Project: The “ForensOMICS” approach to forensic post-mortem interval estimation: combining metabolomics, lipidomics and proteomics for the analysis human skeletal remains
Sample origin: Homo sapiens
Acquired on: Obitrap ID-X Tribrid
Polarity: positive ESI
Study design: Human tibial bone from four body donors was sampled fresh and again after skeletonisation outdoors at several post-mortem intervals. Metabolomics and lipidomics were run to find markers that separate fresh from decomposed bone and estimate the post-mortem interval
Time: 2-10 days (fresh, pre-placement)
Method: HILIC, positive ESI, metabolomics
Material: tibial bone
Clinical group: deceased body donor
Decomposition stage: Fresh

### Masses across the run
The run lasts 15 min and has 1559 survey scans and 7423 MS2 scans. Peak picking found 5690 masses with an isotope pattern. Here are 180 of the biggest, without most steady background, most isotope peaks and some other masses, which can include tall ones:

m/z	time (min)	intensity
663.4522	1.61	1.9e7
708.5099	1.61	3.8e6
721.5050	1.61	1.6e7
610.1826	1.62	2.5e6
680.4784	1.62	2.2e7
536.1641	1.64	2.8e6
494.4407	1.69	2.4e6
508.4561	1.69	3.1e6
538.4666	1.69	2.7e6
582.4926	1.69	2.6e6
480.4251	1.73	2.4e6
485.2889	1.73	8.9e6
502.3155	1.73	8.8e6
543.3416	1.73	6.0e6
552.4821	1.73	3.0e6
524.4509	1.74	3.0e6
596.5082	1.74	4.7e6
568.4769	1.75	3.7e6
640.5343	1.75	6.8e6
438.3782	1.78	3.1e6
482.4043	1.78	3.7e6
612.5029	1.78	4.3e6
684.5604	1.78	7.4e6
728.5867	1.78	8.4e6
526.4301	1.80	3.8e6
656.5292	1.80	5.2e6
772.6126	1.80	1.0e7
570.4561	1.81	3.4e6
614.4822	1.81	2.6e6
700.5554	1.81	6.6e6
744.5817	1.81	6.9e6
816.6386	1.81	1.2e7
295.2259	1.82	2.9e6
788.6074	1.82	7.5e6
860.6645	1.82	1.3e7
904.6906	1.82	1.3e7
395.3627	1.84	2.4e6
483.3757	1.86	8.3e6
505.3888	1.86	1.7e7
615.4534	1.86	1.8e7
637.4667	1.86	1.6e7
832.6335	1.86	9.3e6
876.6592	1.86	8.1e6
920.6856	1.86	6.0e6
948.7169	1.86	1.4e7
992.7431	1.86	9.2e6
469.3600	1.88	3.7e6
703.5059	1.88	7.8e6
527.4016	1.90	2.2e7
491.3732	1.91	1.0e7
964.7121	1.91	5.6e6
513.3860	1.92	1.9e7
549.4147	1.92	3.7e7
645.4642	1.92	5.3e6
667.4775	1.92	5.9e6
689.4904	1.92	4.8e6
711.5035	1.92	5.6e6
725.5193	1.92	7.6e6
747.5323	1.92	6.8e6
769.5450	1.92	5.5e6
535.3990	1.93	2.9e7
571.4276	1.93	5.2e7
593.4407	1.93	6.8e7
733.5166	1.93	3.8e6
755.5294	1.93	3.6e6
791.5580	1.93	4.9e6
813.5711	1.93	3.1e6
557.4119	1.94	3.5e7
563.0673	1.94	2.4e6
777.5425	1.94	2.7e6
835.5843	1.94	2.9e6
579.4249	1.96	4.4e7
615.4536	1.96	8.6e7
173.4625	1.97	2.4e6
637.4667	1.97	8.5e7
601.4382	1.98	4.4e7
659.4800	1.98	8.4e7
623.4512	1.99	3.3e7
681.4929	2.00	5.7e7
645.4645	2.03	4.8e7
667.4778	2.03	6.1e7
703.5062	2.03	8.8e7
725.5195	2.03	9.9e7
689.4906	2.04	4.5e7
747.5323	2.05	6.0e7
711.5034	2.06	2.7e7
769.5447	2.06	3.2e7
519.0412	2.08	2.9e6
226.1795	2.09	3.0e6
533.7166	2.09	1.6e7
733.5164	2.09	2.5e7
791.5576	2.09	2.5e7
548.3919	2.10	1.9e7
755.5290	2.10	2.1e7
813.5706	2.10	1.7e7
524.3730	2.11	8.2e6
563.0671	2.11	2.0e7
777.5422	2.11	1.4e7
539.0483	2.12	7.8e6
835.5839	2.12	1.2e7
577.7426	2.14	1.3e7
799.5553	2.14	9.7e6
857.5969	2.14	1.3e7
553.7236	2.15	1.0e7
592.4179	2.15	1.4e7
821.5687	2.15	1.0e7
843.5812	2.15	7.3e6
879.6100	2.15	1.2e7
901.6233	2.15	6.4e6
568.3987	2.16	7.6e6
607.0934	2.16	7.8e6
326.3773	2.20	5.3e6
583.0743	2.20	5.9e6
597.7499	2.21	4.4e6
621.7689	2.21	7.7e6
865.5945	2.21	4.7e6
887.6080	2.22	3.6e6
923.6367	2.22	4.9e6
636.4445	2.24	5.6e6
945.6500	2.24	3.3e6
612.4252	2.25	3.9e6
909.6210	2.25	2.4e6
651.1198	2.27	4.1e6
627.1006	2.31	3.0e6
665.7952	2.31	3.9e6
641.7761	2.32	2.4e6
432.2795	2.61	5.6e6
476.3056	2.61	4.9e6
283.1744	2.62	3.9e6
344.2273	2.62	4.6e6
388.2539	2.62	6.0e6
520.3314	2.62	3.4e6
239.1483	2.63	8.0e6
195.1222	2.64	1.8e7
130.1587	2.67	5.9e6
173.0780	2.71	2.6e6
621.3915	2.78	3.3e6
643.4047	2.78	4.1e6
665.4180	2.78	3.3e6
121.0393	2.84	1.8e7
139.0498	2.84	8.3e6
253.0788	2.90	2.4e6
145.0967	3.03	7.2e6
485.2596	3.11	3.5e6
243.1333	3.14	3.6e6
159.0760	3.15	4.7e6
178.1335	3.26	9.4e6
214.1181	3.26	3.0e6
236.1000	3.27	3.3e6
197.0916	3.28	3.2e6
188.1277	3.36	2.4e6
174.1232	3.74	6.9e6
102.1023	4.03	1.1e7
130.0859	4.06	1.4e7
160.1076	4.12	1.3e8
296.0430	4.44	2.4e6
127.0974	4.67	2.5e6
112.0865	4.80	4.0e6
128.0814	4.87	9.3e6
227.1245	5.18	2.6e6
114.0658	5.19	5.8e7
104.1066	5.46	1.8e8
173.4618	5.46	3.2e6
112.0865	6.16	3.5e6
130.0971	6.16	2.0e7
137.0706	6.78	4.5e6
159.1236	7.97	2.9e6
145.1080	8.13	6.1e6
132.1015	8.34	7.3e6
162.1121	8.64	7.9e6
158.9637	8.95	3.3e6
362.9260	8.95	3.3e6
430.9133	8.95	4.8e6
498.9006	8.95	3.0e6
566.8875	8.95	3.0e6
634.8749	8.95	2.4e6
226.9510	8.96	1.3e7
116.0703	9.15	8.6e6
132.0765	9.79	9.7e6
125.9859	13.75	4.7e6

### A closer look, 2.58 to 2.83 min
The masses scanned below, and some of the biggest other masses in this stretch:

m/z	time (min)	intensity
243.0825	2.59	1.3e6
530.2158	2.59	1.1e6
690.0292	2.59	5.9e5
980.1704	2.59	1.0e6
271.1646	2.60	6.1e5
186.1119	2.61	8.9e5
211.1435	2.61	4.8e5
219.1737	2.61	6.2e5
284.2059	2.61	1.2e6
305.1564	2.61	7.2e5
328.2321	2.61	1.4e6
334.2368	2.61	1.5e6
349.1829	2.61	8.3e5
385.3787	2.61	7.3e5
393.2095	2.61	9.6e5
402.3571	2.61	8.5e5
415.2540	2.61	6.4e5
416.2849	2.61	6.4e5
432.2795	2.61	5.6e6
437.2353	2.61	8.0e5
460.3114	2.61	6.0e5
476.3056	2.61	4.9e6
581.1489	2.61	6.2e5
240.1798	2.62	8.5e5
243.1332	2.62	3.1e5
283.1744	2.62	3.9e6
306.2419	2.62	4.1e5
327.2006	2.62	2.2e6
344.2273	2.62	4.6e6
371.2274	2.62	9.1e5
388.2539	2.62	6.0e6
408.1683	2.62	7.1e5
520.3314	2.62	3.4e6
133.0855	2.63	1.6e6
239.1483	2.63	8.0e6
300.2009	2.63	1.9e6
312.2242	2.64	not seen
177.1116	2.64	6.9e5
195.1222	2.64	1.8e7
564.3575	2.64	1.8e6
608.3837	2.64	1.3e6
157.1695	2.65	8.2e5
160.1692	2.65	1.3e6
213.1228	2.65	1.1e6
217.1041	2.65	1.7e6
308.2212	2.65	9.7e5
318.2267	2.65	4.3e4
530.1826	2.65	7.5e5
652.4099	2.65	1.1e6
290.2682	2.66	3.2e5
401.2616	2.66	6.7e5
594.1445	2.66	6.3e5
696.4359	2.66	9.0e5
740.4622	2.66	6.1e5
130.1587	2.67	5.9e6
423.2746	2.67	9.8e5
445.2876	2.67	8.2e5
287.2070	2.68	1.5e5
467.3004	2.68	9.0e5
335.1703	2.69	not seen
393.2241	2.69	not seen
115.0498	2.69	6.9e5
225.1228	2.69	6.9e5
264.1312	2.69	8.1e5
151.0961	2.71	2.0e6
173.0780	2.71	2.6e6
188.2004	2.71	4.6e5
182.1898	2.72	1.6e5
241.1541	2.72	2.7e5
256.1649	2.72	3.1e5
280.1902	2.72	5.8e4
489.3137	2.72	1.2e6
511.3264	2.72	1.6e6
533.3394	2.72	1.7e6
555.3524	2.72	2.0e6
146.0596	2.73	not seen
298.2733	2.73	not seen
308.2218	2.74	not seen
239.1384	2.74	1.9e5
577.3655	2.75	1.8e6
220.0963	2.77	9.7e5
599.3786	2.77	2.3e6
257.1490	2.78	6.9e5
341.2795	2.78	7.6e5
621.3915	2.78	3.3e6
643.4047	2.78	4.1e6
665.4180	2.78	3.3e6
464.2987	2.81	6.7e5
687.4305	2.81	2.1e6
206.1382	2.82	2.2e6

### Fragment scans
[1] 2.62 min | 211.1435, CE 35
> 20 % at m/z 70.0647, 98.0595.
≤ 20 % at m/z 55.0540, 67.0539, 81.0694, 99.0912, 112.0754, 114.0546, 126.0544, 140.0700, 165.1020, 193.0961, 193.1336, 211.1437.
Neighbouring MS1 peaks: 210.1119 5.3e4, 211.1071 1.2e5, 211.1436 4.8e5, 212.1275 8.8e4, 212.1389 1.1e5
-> The ion is C11H19N2O2+. (p = 1.00). Class: Carboxylic acids and derivatives.
Peak formulas, by exact mass:
211.1437 precursor
165.1020 C9H13N2O+
140.0700 C7H10NO2+
126.0544 C6H8NO2+
114.0546 C5H8NO2+
112.0754 C6H10NO+
99.0912 C5H11N2+
98.0595 C5H8NO+
70.0647 C4H8N+
67.0539 C5H7+

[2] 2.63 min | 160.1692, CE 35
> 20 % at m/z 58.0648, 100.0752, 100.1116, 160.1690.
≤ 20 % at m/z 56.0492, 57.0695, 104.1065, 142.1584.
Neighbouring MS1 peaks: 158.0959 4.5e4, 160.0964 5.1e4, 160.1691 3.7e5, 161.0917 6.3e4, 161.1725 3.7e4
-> C9H22NO+; most likely C9H21NO as [M+H]+. No structure assigned. (p = 0.98).
Chance of each structure for C9H21NO [M+H]+:
4-[butyl(methyl)amino]butan-2-ol, CCCCN(C)CCC(C)O (in silico): 15%
other: 85%
Peak formulas, by exact mass:
160.1690 precursor
142.1584 C9H20N+
104.1065 C5H14NO+
100.1116 C6H14N+
58.0648 C3H8N+
57.0695 C4H9+

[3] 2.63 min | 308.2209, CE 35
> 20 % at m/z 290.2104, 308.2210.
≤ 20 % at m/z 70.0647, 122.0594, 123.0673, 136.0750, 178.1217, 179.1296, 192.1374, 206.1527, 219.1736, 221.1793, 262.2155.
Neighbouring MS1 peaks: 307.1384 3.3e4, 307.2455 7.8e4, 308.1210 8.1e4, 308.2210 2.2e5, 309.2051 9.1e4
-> C18H30NO3+; most likely C18H29NO3 as [M+H]+. No structure assigned. (p = 0.98). Class: Pyridines and derivatives.
Peak formulas, by exact mass:
308.2210 precursor
290.2104 C18H28NO2+
262.2155 C17H28NO+
219.1736 C15H23O+
192.1374 C12H18NO+
179.1296 C11H17NO+•
136.0750 C8H10NO+
122.0594 C7H8NO+

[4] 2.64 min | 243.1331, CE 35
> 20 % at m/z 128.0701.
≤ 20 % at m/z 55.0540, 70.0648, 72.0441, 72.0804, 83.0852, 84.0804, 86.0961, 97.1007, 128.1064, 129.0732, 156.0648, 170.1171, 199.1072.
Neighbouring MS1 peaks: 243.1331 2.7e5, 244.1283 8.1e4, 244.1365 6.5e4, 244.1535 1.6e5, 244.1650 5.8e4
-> C11H19N2O4+; most likely C11H18N2O4 as [M+H]+. No structure assigned. (p = 0.85). Class: Carboxylic acids and derivatives.
Peak formulas, by exact mass:
199.1072 C9H15N2O3+
170.1171 C9H16NO2+
156.0648 C7H10NO3+
128.1064 C7H14NO+
128.0701 C6H10NO2+
97.1007 C7H13+
86.0961 C5H12N+
84.0804 C5H10N+
83.0852 C6H11+
72.0804 C4H10N+
70.0648 C4H8N+
55.0540 C4H7+

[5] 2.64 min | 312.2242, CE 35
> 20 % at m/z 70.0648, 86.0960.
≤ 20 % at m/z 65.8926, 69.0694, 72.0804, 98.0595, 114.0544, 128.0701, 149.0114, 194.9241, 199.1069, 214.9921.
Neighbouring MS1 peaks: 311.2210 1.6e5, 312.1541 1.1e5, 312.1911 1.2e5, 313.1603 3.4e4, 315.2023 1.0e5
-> No annotation.

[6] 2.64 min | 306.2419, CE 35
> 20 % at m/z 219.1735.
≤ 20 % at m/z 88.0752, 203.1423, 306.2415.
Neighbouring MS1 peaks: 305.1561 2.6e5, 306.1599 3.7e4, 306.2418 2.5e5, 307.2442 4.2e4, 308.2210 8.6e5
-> The ion is C19H32NO2+. (p = 1.00). Class: Benzene and substituted derivatives.
Peak formulas, by exact mass:
306.2415 precursor
219.1735 C15H23O+
203.1423 C14H19O+
88.0752 C4H10NO+

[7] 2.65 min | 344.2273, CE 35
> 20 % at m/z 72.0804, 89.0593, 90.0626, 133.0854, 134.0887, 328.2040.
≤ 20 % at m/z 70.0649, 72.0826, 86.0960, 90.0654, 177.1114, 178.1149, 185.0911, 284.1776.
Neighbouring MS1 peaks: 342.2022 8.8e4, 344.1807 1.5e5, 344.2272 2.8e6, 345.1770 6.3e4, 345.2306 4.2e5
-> The ion is C14H34NO8+. (p = 1.00). Class: Organooxygen compounds.
Peak formulas, by exact mass:
177.1114 C8H17O4+
133.0854 C6H13O3+
89.0593 C4H9O2+

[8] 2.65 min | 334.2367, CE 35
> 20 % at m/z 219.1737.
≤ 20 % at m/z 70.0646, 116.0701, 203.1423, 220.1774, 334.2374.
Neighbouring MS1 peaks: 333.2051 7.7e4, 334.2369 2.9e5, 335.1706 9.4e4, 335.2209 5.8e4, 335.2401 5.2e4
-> C20H32NO3+; most likely C20H31NO3 as [M+H]+. No structure assigned. (p = 1.00). Class: Carboxylic acids and derivatives.
Chance of each structure for C20H31NO3 [M+H]+:
CC(C)(C)c1cc(CN2CCCC2C(=O)O)cc(C(C)(C)C)c1O (in silico): 22%
other: 78%
Peak formulas, by exact mass:
334.2374 precursor
219.1737 C15H23O+
203.1423 C14H19O+
116.0701 C5H10NO2+

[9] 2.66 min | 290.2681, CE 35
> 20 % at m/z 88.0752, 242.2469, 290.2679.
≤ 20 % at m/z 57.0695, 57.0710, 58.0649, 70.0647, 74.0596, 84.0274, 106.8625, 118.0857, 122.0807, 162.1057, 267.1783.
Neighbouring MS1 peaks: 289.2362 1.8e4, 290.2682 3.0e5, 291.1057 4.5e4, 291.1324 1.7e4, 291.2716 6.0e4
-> The ion is C16H36NO3+. (p = 0.99). Class: Organonitrogen compounds.
Peak formulas, by exact mass:
290.2679 precursor
242.2469 C15H32NO+
122.0807 C4H12NO3+
118.0857 C5H12NO2+
88.0752 C4H10NO+
74.0596 C3H8NO+
70.0647 C4H8N+
58.0649 C3H8N+
57.0695 C4H9+

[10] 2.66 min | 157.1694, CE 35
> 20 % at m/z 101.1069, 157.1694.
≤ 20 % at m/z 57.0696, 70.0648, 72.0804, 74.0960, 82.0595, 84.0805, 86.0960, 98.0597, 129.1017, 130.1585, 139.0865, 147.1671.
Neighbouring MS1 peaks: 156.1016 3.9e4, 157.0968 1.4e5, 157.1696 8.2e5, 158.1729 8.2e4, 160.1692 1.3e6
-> C9H21N2+; most likely C9H20N2 as [M+H]+. No structure assigned. (p = 0.94).
Peak formulas, by exact mass:
157.1694 precursor
130.1585 C8H20N+
101.1069 C5H13N2+
86.0960 C5H12N+
74.0960 C4H12N+
72.0804 C4H10N+
70.0648 C4H8N+
57.0696 C4H9+

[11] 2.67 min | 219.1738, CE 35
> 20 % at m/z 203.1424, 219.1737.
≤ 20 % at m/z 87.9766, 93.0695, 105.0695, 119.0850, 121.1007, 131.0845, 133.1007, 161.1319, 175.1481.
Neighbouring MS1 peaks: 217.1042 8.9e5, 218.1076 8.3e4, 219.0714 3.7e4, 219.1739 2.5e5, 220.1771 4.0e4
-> Elutes with scan 8, which has this ion among its fragments, so it may be a piece broken off in the ion source. From this scan alone: The ion is C15H23O+. (p = 1.00). Class: Benzene and substituted derivatives. May be an in-source fragment.
Peak formulas, by exact mass:
219.1737 precursor
203.1424 C14H19O+
175.1481 C13H19+
161.1319 C12H17+
133.1007 C10H13+
131.0845 C10H11+
121.1007 C9H13+
119.0850 C9H11+
105.0695 C8H9+
93.0695 C7H9+

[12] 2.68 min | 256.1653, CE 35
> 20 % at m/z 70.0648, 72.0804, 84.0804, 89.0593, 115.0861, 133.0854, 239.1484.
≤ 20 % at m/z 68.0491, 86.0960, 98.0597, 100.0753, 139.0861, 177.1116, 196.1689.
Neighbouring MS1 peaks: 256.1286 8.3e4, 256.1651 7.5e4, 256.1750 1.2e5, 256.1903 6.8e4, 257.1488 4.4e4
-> C12H22N3O3+; most likely C12H21N3O3 as [M+H]+. No structure assigned. (p = 0.90) Class: Carboxylic acids and derivatives. A better scan would help confirm this. The spectrum may be mixed.
Peak formulas, by exact mass:
139.0861 C7H11N2O+
115.0861 C5H11N2O+
100.0753 C5H10NO+
98.0597 C5H8NO+
86.0960 C5H12N+
84.0804 C5H10N+
72.0804 C4H10N+
70.0648 C4H8N+
68.0491 C4H6N+

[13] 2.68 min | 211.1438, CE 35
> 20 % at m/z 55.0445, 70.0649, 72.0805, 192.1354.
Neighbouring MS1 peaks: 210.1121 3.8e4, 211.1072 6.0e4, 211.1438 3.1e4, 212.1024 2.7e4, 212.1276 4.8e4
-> C11H19N2O2+; most likely C11H18N2O2 as [M+H]+. No structure assigned. (p = 0.72) The spectrum may be mixed.
Chance of each structure for C11H18N2O2 [M+H]+:
CN(C)CCOc1ccc(CN)c(O)c1 (in silico): 10%
Cyclo(proline-leucine), CC(C)CC1NC(=O)C2CCCN2C1=O: 8%
other: 82%
Peak formulas, by exact mass:
72.0805 C4H10N+
70.0649 C4H8N+

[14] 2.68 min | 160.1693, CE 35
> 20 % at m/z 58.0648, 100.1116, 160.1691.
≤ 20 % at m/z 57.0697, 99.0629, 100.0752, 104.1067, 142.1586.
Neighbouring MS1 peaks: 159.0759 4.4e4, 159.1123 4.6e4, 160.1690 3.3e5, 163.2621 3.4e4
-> C9H22NO+; most likely C9H21NO as [M+H]+. No structure assigned. (p = 0.98).
Chance of each structure for C9H21NO [M+H]+:
4-[butyl(methyl)amino]butan-2-ol, CCCCN(C)CCC(C)O (in silico): 15%
other: 85%
Peak formulas, by exact mass:
160.1691 precursor
142.1586 C9H20N+
100.1116 C6H14N+
58.0648 C3H8N+
57.0697 C4H9+

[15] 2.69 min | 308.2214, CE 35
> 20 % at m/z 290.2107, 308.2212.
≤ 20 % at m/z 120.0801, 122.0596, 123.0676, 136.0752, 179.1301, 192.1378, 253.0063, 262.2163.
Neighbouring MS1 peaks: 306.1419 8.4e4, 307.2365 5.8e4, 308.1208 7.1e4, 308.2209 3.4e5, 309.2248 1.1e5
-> C18H30NO3+; most likely C18H29NO3 as [M+H]+. No structure assigned. (p = 0.98). Class: Pyridines and derivatives.
Peak formulas, by exact mass:
308.2212 precursor
290.2107 C18H28NO2+
262.2163 C17H28NO+
179.1301 C11H17NO+•
136.0752 C8H10NO+
122.0596 C7H8NO+

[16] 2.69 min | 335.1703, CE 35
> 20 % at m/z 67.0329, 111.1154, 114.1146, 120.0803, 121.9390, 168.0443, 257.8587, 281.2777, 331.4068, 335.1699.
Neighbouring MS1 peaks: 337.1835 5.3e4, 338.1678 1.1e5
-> C16H23N4O4+; most likely C16H22N4O4 as [M+H]+. No structure assigned. A better scan would help confirm this. (p = 0.71).
Peak formulas, by exact mass:
335.1699 precursor
168.0443 C11H6NO+
120.0803 C8H10N+
111.1154 C8H15+

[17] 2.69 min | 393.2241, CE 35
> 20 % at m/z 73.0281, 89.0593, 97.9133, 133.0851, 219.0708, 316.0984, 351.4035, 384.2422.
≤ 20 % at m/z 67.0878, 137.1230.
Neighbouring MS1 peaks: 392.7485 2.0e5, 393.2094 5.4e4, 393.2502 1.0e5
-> No confident match or formula.

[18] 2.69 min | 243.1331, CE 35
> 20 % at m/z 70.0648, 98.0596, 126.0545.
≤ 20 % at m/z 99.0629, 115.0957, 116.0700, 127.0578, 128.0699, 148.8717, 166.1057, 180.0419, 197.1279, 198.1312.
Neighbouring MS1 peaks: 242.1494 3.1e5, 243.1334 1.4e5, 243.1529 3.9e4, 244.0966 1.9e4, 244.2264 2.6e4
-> C11H19N2O4+; most likely C11H18N2O4 as [M+H]+. No structure assigned. (p = 0.99). Class: Carboxylic acids and derivatives.
Chance of each structure for C11H18N2O4 [M+H]+:
CC(C)C(NC(=O)CN1CCCC1=O)C(=O)O: 8%
CC(C)C(NC(=O)C1CCCN1C=O)C(=O)O (in silico): 5%
other: 87%
Peak formulas, by exact mass:
197.1279 C10H17N2O2+
128.0699 C6H10NO2+
126.0545 C6H8NO2+
98.0596 C5H8NO+
70.0648 C4H8N+

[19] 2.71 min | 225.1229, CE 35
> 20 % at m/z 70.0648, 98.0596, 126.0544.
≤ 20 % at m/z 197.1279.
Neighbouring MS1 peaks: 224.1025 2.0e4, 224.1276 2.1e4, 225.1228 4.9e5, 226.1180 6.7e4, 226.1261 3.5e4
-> The ion is C11H17N2O3+. (p = 0.99).
Chance of each structure:
O=CC1CCCN1C(=O)C1CCCN1C=O as [M+H]+: 27%
CC(C)C(NC(=O)C1CCCN1C=O)C(=O)O as [M+H-H2O]+ (in silico): 4%
other: 69%
Peak formulas, by exact mass:
197.1279 C10H17N2O2+
126.0544 C6H8NO2+
98.0596 C5H8NO+
70.0648 C4H8N+

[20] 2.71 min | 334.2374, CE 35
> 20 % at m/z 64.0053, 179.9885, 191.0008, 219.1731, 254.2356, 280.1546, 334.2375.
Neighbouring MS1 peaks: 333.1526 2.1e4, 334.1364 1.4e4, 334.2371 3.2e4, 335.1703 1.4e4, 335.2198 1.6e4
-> Ion formula probably C20H32NO3+. Some main peaks are unassigned, so the spectrum may be mixed.

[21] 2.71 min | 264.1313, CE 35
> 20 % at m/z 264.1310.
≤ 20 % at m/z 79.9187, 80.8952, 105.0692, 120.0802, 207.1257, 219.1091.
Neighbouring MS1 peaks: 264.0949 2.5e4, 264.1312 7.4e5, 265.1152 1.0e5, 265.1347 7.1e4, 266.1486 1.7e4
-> The ion is C11H19N3NaO3+. (p = 0.98). Class: Carboxylic acids and derivatives. This ion alone may not settle the call.
Peak formulas, by exact mass:
264.1310 precursor
219.1091 C10H16N2NaO2+
120.0802 C8H10N+
105.0692 C8H9+

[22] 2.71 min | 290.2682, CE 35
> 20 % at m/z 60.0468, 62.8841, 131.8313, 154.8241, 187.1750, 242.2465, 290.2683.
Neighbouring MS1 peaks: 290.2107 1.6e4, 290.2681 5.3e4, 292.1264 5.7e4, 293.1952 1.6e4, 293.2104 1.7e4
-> Ion formula probably C16H36NO3+.

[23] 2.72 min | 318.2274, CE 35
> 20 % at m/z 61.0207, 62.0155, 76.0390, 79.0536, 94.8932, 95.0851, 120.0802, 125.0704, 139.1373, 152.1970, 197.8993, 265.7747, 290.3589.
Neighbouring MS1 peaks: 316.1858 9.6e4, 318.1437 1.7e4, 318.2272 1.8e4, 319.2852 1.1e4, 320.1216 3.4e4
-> The ion is C16H32NO5+. A better scan would help confirm this. Some main peaks are unassigned, so the spectrum may be mixed.

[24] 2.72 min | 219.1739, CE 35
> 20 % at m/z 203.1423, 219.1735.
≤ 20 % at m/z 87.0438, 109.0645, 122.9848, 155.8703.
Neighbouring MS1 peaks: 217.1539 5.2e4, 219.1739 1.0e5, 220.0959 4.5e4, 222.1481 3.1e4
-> Comes out with scan 8, which has this ion among its fragments, so it may be a piece formed before the scan. From this scan alone: The ion is C15H23O+. (p = 0.95).
Peak formulas, by exact mass:
219.1735 precursor
203.1423 C14H19O+
109.0645 C7H9O+

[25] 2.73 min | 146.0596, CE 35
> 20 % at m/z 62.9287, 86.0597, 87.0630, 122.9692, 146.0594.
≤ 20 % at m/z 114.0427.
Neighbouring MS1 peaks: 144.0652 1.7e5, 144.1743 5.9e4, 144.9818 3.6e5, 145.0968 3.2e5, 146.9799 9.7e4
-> Ion formula probably C9H8NO+. Some main peaks are unassigned, so the spectrum may be mixed.

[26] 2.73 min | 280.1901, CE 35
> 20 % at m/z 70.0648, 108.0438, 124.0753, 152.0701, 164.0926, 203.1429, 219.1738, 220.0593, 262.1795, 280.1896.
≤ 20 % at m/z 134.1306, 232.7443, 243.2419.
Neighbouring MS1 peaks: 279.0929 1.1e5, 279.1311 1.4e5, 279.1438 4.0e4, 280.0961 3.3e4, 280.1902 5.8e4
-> Ion formula probably C16H26NO3+. (p = 0.78) The spectrum may be mixed.
Peak formulas, by exact mass:
280.1896 precursor
262.1795 C16H24NO2+
219.1738 C15H23O+
203.1429 C14H19O+
152.0701 C8H10NO2+
124.0753 C7H10NO+
108.0438 C6H6NO+
70.0648 C4H8N+

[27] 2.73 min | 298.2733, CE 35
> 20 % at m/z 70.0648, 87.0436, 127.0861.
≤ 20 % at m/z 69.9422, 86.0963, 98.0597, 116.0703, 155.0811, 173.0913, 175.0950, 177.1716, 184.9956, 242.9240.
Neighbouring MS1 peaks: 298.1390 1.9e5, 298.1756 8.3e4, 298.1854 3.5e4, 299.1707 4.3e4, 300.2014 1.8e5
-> The ion is C18H36NO2+. (p = 0.99).
Chance of each structure for C18H35NO2 [M+H]+:
CCCCCCCCCCCCCN1CCCC1C(=O)O: 11%
CCCCCCCCCCCCCOC(=O)C1CCCN1 (in silico): 4%
other: 85%
Peak formulas, by exact mass:
116.0703 C5H10NO2+
98.0597 C5H8NO+
87.0436 C4H7O2+
86.0963 C5H12N+
70.0648 C4H8N+

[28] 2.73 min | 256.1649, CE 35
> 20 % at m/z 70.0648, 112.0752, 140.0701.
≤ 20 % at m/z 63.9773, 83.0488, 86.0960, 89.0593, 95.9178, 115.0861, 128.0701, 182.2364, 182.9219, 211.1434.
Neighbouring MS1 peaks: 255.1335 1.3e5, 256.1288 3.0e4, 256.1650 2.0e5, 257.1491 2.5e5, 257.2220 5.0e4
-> The ion is C12H22N3O3+. (p = 0.96). Class: Carboxylic acids and derivatives.
Peak formulas, by exact mass:
211.1434 C11H19N2O2+
140.0701 C7H10NO2+
128.0701 C6H10NO2+
115.0861 C5H11N2O+
112.0752 C6H10NO+
86.0960 C5H12N+
70.0648 C4H8N+

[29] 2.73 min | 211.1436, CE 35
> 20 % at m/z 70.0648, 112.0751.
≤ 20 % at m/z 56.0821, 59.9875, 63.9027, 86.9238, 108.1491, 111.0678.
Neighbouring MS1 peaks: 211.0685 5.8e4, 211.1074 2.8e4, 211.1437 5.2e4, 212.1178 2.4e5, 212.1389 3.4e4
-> C11H19N2O2+; most likely C11H18N2O2 as [M+H]+. No structure assigned. (p = 0.96). Class: Carboxylic acids and derivatives.
Chance of each structure for C11H18N2O2 [M+H]+:
Cyclo(proline-leucine), CC(C)CC1NC(=O)C2CCCN2C1=O: 21%
other: 79%
Peak formulas, by exact mass:
112.0751 C6H10NO+
70.0648 C4H8N+

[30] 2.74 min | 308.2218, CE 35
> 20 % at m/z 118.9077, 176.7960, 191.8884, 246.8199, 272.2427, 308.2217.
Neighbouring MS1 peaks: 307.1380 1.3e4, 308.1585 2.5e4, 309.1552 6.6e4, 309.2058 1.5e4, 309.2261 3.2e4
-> The ion is C18H30NO3+. A better scan would help confirm this.

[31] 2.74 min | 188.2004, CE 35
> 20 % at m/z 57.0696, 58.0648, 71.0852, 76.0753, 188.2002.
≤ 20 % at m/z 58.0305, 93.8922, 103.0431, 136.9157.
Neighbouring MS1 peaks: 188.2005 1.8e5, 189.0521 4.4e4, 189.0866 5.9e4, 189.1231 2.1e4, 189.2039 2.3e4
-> C11H26NO+; most likely C11H25NO as [M+H]+. No structure assigned. (p = 0.98). Class: Organonitrogen compounds.
Peak formulas, by exact mass:
188.2002 precursor
76.0753 C3H10NO+
71.0852 C5H11+
58.0648 C3H8N+
57.0696 C4H9+

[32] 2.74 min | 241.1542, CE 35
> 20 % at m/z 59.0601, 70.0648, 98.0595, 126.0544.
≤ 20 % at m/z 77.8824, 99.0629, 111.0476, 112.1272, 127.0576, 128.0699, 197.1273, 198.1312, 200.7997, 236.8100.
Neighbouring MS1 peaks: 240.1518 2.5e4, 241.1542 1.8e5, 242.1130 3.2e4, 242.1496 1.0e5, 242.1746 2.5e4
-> C12H21N2O3+; most likely C12H20N2O3 as [M+H]+. No structure assigned. (p = 0.71). Class: Carboxylic acids and derivatives.
Chance of each structure for C12H20N2O3 [M+H]+:
CC(=O)C(NC(=O)CN1CCCC1=O)C(C)C: 39%
other: 61%
Peak formulas, by exact mass:
197.1273 C10H17N2O2+
128.0699 C6H10NO2+
126.0544 C6H8NO2+
98.0595 C5H8NO+
70.0648 C4H8N+
59.0601 C2H7N2+

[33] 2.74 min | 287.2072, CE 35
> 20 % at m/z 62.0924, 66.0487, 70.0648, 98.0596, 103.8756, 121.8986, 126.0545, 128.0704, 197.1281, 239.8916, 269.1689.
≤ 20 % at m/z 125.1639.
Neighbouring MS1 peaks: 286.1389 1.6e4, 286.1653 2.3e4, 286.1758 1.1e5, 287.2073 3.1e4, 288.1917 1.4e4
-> Candidate ion formulas, none certain: C13H27N4O3+, score 0.47.

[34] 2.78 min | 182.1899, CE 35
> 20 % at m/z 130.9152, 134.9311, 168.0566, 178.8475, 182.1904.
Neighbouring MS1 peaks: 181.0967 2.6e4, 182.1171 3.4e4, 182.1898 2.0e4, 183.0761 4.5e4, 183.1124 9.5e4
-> Ion formula probably C12H24N+. Some main peaks are unassigned, so the spectrum may be mixed. The spectrum may be mixed.

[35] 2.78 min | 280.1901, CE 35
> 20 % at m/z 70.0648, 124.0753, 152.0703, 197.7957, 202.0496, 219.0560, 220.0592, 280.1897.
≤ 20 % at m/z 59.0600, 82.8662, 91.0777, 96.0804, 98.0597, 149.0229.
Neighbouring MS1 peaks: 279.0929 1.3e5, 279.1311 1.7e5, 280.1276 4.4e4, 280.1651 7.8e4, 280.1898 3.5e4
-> Ion formula probably C16H26NO3+. (p = 0.82) The spectrum may be mixed.
Peak formulas, by exact mass:
280.1897 precursor
152.0703 C8H10NO2+
149.0229 C8H5O3+
124.0753 C7H10NO+
98.0597 C5H8NO+
96.0804 C6H10N+
70.0648 C4H8N+

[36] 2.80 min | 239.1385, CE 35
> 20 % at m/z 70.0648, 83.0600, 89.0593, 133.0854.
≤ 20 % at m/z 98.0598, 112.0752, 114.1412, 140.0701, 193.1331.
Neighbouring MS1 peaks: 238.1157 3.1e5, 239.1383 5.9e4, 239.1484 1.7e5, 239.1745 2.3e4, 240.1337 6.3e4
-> C12H19N2O3+; most likely C12H18N2O3 as [M+H]+. No structure assigned. (p = 0.71) The spectrum may be mixed.
Chance of each structure for C12H18N2O3 [M+H]+:
CC(=O)N1CCCC1C(=O)N1CCCC1C=O: 46%
other: 54%
Peak formulas, by exact mass:
193.1331 C11H17N2O+
140.0701 C7H10NO2+
112.0752 C6H10NO+
98.0598 C5H8NO+
83.0600 C4H7N2+
70.0648 C4H8N+

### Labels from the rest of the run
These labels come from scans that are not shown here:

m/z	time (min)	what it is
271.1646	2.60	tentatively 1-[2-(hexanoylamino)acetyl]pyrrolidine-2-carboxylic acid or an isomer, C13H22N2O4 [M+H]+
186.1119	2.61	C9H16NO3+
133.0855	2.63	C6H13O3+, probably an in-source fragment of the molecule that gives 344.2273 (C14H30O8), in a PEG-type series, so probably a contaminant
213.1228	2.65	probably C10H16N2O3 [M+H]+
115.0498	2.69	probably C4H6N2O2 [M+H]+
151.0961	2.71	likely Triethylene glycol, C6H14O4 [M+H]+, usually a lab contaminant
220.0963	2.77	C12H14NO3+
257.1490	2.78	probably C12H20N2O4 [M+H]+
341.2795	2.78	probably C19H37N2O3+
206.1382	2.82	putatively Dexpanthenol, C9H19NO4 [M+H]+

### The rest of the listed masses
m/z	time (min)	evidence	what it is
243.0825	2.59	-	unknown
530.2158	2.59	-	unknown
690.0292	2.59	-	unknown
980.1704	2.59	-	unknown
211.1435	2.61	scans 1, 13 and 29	probably C11H18N2O2 [M+H]+ (the spectrum may be mixed)
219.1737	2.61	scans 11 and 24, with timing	C15H23O+, probably an in-source fragment of the molecule that gives 334.2368 (C20H31NO3)
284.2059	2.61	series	probably an ethoxylated polymer, one of a series 44.026 Da apart in neutral mass
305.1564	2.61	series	probably an ethoxylated polymer, one of a series 44.026 Da apart in neutral mass
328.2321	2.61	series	probably an ethoxylated polymer, one of a series 44.026 Da apart in neutral mass
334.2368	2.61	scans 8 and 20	probably C20H31NO3 [M+H]+
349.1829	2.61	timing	probably [M+Na]+ of the molecule that gives 344.2273 (C14H30O8), in a PEG-type series, so probably a contaminant
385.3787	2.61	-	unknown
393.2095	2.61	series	probably an ethoxylated polymer, one of a series 44.026 Da apart in neutral mass
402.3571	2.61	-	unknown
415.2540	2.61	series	probably an ethoxylated polymer, one of a series 44.026 Da apart in neutral mass
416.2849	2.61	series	probably an ethoxylated polymer, one of a series 44.026 Da apart in neutral mass
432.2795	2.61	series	probably an ethoxylated polymer, one of a series 44.026 Da apart in neutral mass
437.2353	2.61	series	probably an ethoxylated polymer, one of a series 44.026 Da apart in neutral mass
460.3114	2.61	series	probably an ethoxylated polymer, one of a series 44.026 Da apart in neutral mass
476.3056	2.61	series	probably an ethoxylated polymer, one of a series 44.026 Da apart in neutral mass
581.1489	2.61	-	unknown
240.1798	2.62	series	probably an ethoxylated polymer, one of a series 44.026 Da apart in neutral mass
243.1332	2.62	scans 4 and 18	probably C11H18N2O4 [M+H]+
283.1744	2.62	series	probably an ethoxylated polymer, one of a series 44.026 Da apart in neutral mass
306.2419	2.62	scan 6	C19H32NO2+
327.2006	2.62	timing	probably [M+H]+ of the molecule that gives 344.2273 (C14H30O8), in a PEG-type series, so probably a contaminant
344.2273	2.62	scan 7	C14H34NO8+, which with 327.2006, 349.1829 and 133.0855 fits [M+NH4]+ of C14H30O8, in a PEG-type series, so probably a contaminant
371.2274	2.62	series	probably an ethoxylated polymer, one of a series 44.026 Da apart in neutral mass
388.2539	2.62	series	probably an ethoxylated polymer, one of a series 44.026 Da apart in neutral mass
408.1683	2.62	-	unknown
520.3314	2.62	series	probably an ethoxylated polymer, one of a series 44.026 Da apart in neutral mass
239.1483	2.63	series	probably an ethoxylated polymer, one of a series 44.026 Da apart in neutral mass
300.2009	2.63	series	probably an ethoxylated polymer, one of a series 44.026 Da apart in neutral mass
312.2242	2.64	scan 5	unknown
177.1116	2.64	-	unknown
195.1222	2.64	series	probably an ethoxylated polymer, one of a series 44.026 Da apart in neutral mass
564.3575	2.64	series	probably an ethoxylated polymer, one of a series 44.026 Da apart in neutral mass
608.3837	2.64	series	probably an ethoxylated polymer, one of a series 44.026 Da apart in neutral mass
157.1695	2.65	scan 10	probably C9H20N2 [M+H]+
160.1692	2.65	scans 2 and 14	probably C9H21NO [M+H]+
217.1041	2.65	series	probably an ethoxylated polymer, one of a series 44.026 Da apart in neutral mass
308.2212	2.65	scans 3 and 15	probably C18H29NO3 [M+H]+
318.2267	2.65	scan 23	probably C16H32NO5+ (the spectrum may be mixed)
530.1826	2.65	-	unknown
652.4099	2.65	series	probably an ethoxylated polymer, one of a series 44.026 Da apart in neutral mass
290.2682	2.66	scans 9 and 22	C16H36NO3+
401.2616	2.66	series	probably an ethoxylated polymer, one of a series 44.026 Da apart in neutral mass
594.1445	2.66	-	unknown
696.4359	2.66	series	probably an ethoxylated polymer, one of a series 44.026 Da apart in neutral mass
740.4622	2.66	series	probably an ethoxylated polymer, one of a series 44.026 Da apart in neutral mass
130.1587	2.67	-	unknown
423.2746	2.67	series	probably an ethoxylated polymer, one of a series 44.026 Da apart in neutral mass
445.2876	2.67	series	probably an ethoxylated polymer, one of a series 44.026 Da apart in neutral mass
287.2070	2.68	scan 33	unknown
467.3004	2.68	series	probably an ethoxylated polymer, one of a series 44.026 Da apart in neutral mass
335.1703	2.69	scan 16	probably C16H22N4O4 [M+H]+ (not in the survey scan, so doubtful)
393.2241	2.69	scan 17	unknown
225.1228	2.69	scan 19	C11H17N2O3+
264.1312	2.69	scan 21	probably C11H19N3NaO3+
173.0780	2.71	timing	probably [M+Na]+ of the molecule that gives 151.0961 (likely Triethylene glycol), usually a lab contaminant
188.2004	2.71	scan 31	probably C11H25NO [M+H]+
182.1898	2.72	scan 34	tentatively C12H24N+ (the spectrum may be mixed)
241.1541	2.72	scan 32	probably C12H20N2O3 [M+H]+
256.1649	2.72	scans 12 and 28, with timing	probably [M+NH4]+ of the molecule that gives 239.1384 (C12H18N2O3)
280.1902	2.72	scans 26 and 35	tentatively C16H26NO3+ (the spectrum may be mixed)
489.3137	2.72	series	probably an ethoxylated polymer, one of a series 44.026 Da apart in neutral mass
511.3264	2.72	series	probably an ethoxylated polymer, one of a series 44.026 Da apart in neutral mass
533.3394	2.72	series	probably an ethoxylated polymer, one of a series 44.026 Da apart in neutral mass
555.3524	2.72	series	probably an ethoxylated polymer, one of a series 44.026 Da apart in neutral mass
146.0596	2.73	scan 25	tentatively C9H8NO+ (the spectrum may be mixed) (not in the survey scan, so doubtful)
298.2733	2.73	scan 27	C18H36NO2+ (not in the survey scan, so doubtful)
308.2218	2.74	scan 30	probably C18H30NO3+ (not in the survey scan, so doubtful)
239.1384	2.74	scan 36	probably C12H18N2O3 [M+H]+ (the spectrum may be mixed)
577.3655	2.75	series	probably an ethoxylated polymer, one of a series 44.026 Da apart in neutral mass
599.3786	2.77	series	probably an ethoxylated polymer, one of a series 44.026 Da apart in neutral mass
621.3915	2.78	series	probably an ethoxylated polymer, one of a series 44.026 Da apart in neutral mass
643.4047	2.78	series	probably an ethoxylated polymer, one of a series 44.026 Da apart in neutral mass
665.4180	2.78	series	probably an ethoxylated polymer, one of a series 44.026 Da apart in neutral mass
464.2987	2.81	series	probably an ethoxylated polymer, one of a series 44.026 Da apart in neutral mass
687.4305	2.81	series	probably an ethoxylated polymer, one of a series 44.026 Da apart in neutral mass

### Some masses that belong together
- At 2.61 min, 2 masses probably come from one molecule, C20H31NO3: 334.2368 [M+H]+ and 219.1737 fragment.
- At 2.62 min, 4 masses probably come from one molecule, C14H30O8, in a PEG-type series, so probably a contaminant: 344.2273 [M+NH4]+, 327.2006 [M+H]+, 349.1829 [M+Na]+ and 133.0855 fragment.
- At 2.71 min, 2 masses probably come from one molecule, likely Triethylene glycol (C6H14O4), usually a lab contaminant: 151.0961 [M+H]+ and 173.0780 [M+Na]+.
- At 2.74 min, 2 masses probably come from one molecule, C12H18N2O3: 239.1384 [M+H]+ and 256.1649 [M+NH4]+.